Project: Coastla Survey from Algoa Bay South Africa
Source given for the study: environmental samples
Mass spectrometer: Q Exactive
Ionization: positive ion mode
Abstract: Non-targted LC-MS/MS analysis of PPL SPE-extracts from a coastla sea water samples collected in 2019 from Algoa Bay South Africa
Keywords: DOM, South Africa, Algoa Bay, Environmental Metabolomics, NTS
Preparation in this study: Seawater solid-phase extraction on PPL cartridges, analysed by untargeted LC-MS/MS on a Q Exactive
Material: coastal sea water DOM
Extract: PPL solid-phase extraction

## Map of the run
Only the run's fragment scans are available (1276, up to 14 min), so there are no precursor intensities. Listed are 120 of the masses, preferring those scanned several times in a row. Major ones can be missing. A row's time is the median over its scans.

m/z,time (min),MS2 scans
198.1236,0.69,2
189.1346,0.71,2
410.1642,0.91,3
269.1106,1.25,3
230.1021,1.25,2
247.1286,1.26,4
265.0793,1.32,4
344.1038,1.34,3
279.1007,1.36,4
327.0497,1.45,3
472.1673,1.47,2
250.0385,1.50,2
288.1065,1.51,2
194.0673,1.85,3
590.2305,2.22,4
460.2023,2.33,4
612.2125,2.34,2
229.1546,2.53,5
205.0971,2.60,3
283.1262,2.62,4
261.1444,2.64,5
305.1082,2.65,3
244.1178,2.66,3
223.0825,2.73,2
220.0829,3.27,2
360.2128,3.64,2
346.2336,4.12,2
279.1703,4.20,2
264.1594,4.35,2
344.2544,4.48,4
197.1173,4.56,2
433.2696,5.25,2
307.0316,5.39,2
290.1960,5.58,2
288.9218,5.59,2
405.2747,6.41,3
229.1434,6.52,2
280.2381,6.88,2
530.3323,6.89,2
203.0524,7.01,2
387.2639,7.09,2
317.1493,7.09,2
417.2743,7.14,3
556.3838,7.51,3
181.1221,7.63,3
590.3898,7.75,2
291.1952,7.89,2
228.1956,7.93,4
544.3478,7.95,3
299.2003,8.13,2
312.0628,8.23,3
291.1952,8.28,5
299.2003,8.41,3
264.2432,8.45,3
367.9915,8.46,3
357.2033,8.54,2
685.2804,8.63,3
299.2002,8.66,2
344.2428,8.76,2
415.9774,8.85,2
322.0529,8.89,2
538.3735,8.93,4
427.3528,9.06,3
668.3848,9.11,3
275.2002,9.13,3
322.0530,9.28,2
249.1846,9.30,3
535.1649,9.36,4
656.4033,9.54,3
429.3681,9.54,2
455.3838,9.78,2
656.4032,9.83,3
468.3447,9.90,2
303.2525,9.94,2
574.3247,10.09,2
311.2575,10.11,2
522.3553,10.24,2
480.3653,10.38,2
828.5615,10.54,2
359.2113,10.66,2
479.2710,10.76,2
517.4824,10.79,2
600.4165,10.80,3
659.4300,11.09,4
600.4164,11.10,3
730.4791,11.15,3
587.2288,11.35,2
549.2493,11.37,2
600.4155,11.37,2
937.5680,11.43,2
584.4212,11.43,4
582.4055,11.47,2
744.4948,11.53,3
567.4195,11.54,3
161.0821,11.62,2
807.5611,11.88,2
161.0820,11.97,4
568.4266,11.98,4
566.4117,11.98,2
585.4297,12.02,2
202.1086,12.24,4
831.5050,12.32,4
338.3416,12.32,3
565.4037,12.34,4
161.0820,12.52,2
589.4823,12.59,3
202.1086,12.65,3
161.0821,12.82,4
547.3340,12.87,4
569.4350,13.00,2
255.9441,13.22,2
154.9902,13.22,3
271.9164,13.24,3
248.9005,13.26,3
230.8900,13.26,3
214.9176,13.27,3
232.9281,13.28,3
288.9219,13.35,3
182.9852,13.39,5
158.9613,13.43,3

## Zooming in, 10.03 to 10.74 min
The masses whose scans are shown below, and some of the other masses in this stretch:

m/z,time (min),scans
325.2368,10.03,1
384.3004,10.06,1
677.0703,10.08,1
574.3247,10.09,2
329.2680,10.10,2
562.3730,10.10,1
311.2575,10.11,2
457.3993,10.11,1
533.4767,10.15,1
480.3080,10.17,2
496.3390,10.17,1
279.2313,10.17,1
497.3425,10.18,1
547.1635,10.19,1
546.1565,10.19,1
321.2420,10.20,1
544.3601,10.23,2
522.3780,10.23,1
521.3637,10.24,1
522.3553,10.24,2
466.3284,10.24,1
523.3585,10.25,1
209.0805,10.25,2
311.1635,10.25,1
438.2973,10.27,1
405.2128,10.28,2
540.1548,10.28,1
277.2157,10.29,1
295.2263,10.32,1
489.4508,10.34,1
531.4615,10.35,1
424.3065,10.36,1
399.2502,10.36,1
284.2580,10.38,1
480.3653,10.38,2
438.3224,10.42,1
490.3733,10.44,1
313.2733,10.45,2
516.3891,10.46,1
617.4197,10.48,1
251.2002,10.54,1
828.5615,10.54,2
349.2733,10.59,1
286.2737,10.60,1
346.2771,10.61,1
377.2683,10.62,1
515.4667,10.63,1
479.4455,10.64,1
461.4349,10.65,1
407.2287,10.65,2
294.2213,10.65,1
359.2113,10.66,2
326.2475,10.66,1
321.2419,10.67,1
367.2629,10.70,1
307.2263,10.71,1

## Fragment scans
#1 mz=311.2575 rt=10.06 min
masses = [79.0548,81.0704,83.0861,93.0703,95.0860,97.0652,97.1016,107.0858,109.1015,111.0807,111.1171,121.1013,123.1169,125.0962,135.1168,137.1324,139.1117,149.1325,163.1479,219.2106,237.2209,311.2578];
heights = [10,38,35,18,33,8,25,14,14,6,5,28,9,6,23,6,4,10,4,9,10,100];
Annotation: Composition C19H35O3+; not identified further. Class: Glycerolipids.

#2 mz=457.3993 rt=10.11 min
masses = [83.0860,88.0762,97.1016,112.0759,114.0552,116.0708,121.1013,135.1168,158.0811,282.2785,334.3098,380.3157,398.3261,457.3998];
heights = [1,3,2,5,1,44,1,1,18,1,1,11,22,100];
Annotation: Composition C26H53N2O4+; not identified further.

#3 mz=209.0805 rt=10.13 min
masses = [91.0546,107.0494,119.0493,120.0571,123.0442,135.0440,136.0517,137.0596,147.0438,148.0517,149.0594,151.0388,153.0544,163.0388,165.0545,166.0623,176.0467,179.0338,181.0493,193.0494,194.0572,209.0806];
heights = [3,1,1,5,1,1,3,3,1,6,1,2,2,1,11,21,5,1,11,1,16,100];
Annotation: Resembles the [M+H]+ spectrum of 4-Allylpyrocatechol (C=CCc1ccc(O)c(O)c1, m/z 151.0754); the precursor differs by +C2H2O2. Likely C11H12O4, observed as [M+H]+. The scaffold is a hypothesis.

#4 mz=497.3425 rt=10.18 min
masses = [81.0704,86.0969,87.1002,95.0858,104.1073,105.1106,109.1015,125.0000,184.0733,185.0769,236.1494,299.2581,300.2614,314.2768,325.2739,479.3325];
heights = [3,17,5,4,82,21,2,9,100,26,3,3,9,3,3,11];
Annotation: Composition C24H51NO7P+; not identified further. The selected precursor is its M+1 isotope peak.

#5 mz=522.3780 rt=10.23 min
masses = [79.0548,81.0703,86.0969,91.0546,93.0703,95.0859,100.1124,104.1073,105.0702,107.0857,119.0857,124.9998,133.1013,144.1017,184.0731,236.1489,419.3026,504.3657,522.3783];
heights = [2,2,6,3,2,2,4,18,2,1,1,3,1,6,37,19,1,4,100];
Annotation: Level 3: LDGTS 20:4 | C30H51NO6 | [M+H]+.

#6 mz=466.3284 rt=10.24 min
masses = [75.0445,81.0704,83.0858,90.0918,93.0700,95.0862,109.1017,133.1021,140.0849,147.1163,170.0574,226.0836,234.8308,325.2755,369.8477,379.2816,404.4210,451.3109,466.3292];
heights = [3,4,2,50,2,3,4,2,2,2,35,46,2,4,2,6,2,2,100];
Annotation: Ion C23H49NO6P+, likely [M+H]+ of C23H48NO6P; structure open.

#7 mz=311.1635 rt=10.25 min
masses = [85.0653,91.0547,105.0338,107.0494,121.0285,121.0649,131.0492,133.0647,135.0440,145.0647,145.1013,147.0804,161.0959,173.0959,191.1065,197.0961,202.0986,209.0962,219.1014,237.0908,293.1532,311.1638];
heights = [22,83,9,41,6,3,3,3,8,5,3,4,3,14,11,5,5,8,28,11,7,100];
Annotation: Composition C20H23O3+; not identified further.

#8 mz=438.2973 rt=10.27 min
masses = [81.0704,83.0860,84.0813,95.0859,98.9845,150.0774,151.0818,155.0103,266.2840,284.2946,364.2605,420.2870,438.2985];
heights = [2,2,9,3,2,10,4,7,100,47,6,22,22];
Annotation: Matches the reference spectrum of LPE O-16:1: C21H44NO6P, ion [M+H]+. The chain is known only by its carbons and double bonds.

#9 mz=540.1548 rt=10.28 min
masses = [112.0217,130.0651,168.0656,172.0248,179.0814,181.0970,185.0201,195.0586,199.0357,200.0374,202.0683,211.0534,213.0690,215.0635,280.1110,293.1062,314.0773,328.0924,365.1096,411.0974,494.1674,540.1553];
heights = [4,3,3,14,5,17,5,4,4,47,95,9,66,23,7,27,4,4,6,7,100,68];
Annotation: [M+H]+ of C26H29N5O2S3, probably Thiangazole, CNC(=O)c1nc(C2(C)CSC(C3(C)CSC(C4(C)CSC(C=Cc5ccccc5)=N4)=N3)=N2)oc1C.
Possible structures for C26H29N5O2S3 [M+H]+ (probability): Thiangazole, CNC(=O)c1nc(C2(C)CSC(C3(C)CSC(C4(C)CSC(C=Cc5ccccc5)=N4)=N3)=N2)oc1C (71%); something else (29%)

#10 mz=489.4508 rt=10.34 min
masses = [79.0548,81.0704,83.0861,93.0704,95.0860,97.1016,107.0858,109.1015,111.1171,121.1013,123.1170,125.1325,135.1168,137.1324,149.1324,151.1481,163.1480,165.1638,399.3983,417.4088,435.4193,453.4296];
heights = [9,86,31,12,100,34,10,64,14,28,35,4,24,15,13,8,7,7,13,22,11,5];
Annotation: Ion C29H61O5+, likely [M+H]+ of C29H60O5; structure open. Class: Fatty Acyls.

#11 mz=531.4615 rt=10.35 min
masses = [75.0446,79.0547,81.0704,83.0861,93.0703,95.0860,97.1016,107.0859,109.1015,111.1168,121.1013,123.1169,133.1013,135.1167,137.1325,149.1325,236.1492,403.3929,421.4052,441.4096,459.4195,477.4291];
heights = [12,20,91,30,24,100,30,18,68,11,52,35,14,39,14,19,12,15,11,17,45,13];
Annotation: Ion C31H63O6+, likely [M+H]+ of C31H62O6; structure open.
Possible structures for C31H62O6 [M+H]+ (probability): 2-[1,2,2,3,3-pentakis(2-hydroxyethyl)cyclononadecyl]ethanol, OCCC1(CCO)CCCCCCCCCCCCCCCCC(CCO)(CCO)C1(CCO)CCO (20%); [1,2,2,3,3-pentakis(hydroxymethyl)cyclopentacosyl]methanol, OCC1(CO)CCCCCCCCCCCCCCCCCCCCCCC(CO)(CO)C1(CO)CO (9%); something else (71%)

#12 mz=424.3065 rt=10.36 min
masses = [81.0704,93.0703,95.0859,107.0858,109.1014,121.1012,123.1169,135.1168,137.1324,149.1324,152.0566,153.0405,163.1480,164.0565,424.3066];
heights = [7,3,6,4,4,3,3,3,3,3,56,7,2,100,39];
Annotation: Ion formula probably C25H38N5O+.
Possible structures for C25H37N5O [M+H]+ (probability): C=C1CCCC2C1(C)CCC(C)C2(C)CCC1(C)CCn2cnc3ncnc(c32)N1O (17%); C=C1CCC2C(C)(C)CCCC2(C)C1CCC(C)=CCn1c(=O)[nH]c2ncnc(N)c21 (in silico) (6%); something else (77%)

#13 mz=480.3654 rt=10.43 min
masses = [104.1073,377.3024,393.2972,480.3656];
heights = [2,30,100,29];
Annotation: Ion formula probably C26H51NNaO5+. Another ion of the same compound would help confirm this.

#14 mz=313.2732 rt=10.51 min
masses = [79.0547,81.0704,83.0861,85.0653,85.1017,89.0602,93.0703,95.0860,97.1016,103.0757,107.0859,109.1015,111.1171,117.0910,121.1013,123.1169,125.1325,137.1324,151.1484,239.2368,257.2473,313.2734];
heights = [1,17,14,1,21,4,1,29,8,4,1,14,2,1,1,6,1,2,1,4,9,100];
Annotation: Composition C19H37O3+; not identified further. Class: Glycerolipids.

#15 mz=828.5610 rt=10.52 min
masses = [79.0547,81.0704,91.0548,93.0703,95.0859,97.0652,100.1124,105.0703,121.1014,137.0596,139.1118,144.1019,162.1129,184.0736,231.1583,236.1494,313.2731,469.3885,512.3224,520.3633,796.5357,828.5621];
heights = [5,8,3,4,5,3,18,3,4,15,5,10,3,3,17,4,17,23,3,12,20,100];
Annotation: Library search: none. Formula: undetermined. Losses from the precursor: CH4O to 796.5357. Fragments with one fitting formula: 144.1019 C7H14NO2+, 139.1118 C9H15O+, 100.1124 C6H14N+, 95.0859 C7H11+, 81.0704 C6H9+.

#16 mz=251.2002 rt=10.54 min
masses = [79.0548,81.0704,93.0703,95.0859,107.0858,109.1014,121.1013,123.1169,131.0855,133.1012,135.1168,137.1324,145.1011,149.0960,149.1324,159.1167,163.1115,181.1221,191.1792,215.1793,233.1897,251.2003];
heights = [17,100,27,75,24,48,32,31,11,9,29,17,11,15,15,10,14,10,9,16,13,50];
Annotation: Composition C16H27O2+; not identified further.

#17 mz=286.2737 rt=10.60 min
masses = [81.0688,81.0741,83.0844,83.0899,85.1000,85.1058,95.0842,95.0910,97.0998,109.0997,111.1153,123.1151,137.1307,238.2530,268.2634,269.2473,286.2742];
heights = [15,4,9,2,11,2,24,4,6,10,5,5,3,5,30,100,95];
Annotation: Ion formula probably C17H36NO2+. Another ion of the same compound would help confirm this.

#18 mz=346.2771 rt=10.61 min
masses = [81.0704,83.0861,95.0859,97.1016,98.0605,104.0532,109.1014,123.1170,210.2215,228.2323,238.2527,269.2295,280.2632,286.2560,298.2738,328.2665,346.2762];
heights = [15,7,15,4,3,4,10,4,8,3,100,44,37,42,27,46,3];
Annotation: Ion C19H40NO2S+, likely [M+H]+ of C19H39NO2S; structure open.

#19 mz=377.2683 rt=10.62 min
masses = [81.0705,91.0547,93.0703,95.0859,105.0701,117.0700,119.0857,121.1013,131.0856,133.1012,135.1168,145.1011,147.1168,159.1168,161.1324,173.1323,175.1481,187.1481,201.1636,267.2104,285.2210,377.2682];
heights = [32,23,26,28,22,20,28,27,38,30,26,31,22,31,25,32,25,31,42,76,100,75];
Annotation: Composition C23H37O4+; not identified further.

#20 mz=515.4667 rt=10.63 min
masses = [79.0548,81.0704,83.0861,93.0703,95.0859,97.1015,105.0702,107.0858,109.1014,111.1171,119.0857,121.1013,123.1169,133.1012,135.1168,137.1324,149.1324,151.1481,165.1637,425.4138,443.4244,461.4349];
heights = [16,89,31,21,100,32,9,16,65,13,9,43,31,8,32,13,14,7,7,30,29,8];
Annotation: Ion C31H63O5+, likely [M+H]+ of C31H62O5; structure open.
Possible structures for C31H62O5 [M+H]+ (probability): 2-[2,2,3,3-tetrakis(2-hydroxyethyl)cyclohenicosyl]ethanol, OCCC1CCCCCCCCCCCCCCCCCCC(CCO)(CCO)C1(CCO)CCO (15%); [2,2,3,3-tetrakis(hydroxymethyl)cyclohexacosyl]methanol, OCC1CCCCCCCCCCCCCCCCCCCCCCCC(CO)(CO)C1(CO)CO (6%); something else (79%)

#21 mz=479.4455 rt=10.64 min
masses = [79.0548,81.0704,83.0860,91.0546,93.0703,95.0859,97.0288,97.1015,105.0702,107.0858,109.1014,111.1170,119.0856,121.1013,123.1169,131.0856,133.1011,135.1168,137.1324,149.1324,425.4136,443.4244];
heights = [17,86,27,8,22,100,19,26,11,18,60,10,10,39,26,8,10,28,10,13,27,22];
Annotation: Elutes with scan 20, and the two masses fit one molecule, C31H62O5, as [M+H]+ there and [M+H-2H2O]+ here. That would make the ion C31H59O3+.

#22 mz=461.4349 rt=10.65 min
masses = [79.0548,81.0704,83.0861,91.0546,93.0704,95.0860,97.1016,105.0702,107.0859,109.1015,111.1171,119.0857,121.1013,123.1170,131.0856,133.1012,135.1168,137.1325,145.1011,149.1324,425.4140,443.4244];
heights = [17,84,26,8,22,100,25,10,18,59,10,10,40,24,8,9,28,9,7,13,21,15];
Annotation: Composition C31H57O2+; not identified further.

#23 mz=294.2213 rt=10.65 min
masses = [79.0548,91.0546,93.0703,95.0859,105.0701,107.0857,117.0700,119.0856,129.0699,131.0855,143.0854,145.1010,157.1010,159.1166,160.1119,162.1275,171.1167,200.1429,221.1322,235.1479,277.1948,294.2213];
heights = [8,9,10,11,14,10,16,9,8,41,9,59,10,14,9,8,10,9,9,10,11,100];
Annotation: Composition C21H28N+; not identified further.

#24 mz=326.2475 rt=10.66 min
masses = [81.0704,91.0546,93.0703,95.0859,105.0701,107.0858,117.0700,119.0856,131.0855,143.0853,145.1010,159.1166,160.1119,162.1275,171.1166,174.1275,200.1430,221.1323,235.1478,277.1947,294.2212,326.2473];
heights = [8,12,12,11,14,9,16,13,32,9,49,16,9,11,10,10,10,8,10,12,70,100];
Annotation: Composition C22H32NO+; not identified further.

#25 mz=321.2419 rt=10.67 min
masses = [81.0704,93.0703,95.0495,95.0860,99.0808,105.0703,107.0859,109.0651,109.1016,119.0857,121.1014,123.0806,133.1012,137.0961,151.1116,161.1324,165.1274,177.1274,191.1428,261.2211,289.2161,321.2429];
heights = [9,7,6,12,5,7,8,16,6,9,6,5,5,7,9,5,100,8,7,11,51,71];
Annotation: Composition C20H33O3+; not identified further.

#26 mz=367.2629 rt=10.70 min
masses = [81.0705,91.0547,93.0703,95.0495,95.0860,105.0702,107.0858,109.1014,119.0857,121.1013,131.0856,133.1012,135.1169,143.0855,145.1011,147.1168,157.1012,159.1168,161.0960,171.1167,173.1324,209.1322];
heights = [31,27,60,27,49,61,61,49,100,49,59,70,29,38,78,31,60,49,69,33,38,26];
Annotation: Composition C25H35O2+; not identified further. Class: Prenol lipids.

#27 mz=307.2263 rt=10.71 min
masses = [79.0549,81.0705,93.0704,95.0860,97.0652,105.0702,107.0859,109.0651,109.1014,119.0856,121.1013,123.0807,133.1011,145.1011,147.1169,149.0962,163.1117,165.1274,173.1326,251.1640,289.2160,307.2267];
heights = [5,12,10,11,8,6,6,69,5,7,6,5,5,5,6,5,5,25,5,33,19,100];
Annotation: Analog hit: FA 18:3 | [M+H]+ | delta +27.9949 | +CO. That gives C19H30O3 ([M+H]+). The formula is firmer than the structure.

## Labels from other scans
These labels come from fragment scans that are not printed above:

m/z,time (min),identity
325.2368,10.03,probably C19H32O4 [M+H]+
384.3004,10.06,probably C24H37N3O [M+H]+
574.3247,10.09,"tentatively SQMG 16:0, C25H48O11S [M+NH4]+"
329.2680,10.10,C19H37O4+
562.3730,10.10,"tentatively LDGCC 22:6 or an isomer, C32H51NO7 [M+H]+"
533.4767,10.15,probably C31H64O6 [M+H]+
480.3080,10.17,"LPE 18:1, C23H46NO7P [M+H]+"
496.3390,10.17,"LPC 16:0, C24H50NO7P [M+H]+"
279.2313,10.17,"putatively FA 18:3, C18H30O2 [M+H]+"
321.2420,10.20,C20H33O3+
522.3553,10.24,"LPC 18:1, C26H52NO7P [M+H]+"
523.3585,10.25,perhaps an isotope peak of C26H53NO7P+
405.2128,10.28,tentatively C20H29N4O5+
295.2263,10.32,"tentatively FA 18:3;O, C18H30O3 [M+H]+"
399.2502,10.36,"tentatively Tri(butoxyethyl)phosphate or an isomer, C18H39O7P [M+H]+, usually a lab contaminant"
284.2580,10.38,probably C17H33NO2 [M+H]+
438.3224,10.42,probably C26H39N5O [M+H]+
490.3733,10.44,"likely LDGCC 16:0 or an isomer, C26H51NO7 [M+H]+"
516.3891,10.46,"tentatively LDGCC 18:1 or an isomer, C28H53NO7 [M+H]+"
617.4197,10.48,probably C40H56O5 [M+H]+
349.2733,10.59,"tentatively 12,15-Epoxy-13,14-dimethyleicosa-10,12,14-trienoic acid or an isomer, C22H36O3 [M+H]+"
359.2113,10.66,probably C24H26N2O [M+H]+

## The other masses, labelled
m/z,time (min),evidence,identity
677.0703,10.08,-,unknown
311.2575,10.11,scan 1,C19H35O3+
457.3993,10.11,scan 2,C26H53N2O4+
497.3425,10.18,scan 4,perhaps an isotope peak of C24H51NO7P+
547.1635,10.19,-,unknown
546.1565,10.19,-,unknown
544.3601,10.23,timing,probably [M+Na]+ of the molecule that gives 522.3780 (LDGTS 20:4)
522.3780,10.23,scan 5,"LDGTS 20:4, C30H51NO6 [M+H]+"
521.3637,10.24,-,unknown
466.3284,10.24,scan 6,probably C23H48NO6P [M+H]+
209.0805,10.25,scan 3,probably C11H12O4 [M+H]+
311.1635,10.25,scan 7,C20H23O3+
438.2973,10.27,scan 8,"putatively LPE O-16:1, C21H44NO6P [M+H]+"
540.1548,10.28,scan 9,"likely Thiangazole, C26H29N5O2S3 [M+H]+"
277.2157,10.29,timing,probably [M+H-H2O]+ of the molecule that gives 295.2263 (tentatively FA 18:3;O)
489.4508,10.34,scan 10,probably C29H60O5 [M+H]+
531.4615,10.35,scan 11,probably C31H62O6 [M+H]+
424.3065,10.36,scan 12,tentatively C25H38N5O+
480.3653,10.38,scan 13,tentatively C26H51NNaO5+
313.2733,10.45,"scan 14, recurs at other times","C19H37O3+ (perhaps background, or a peak's tail)"
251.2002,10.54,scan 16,C16H27O2+
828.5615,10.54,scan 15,unknown
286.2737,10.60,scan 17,tentatively C17H36NO2+
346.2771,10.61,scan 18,probably C19H39NO2S [M+H]+
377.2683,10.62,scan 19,C23H37O4+
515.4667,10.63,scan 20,probably C31H62O5 [M+H]+
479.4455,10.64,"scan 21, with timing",probably [M+H-2H2O]+ of the molecule that gives 515.4667 (C31H62O5)
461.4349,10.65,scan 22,C31H57O2+
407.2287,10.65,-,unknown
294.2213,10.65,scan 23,C21H28N+
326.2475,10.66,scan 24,C22H32NO+
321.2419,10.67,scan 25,C20H33O3+
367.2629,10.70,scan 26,C25H35O2+
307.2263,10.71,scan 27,probably C19H30O3 [M+H]+

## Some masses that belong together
- At 10.23 min, 2 masses probably come from one molecule, LDGTS 20:4 (C30H51NO6): 522.3780 [M+H]+ and 544.3601 [M+Na]+.
- At 10.32 min, 2 masses probably come from one molecule, tentatively FA 18:3;O (C18H30O3): 295.2263 [M+H]+ and 277.2157 [M+H-H2O]+.
- At 10.63 min, 2 masses probably come from one molecule, C31H62O5: 515.4667 [M+H]+ and 479.4455 [M+H-2H2O]+.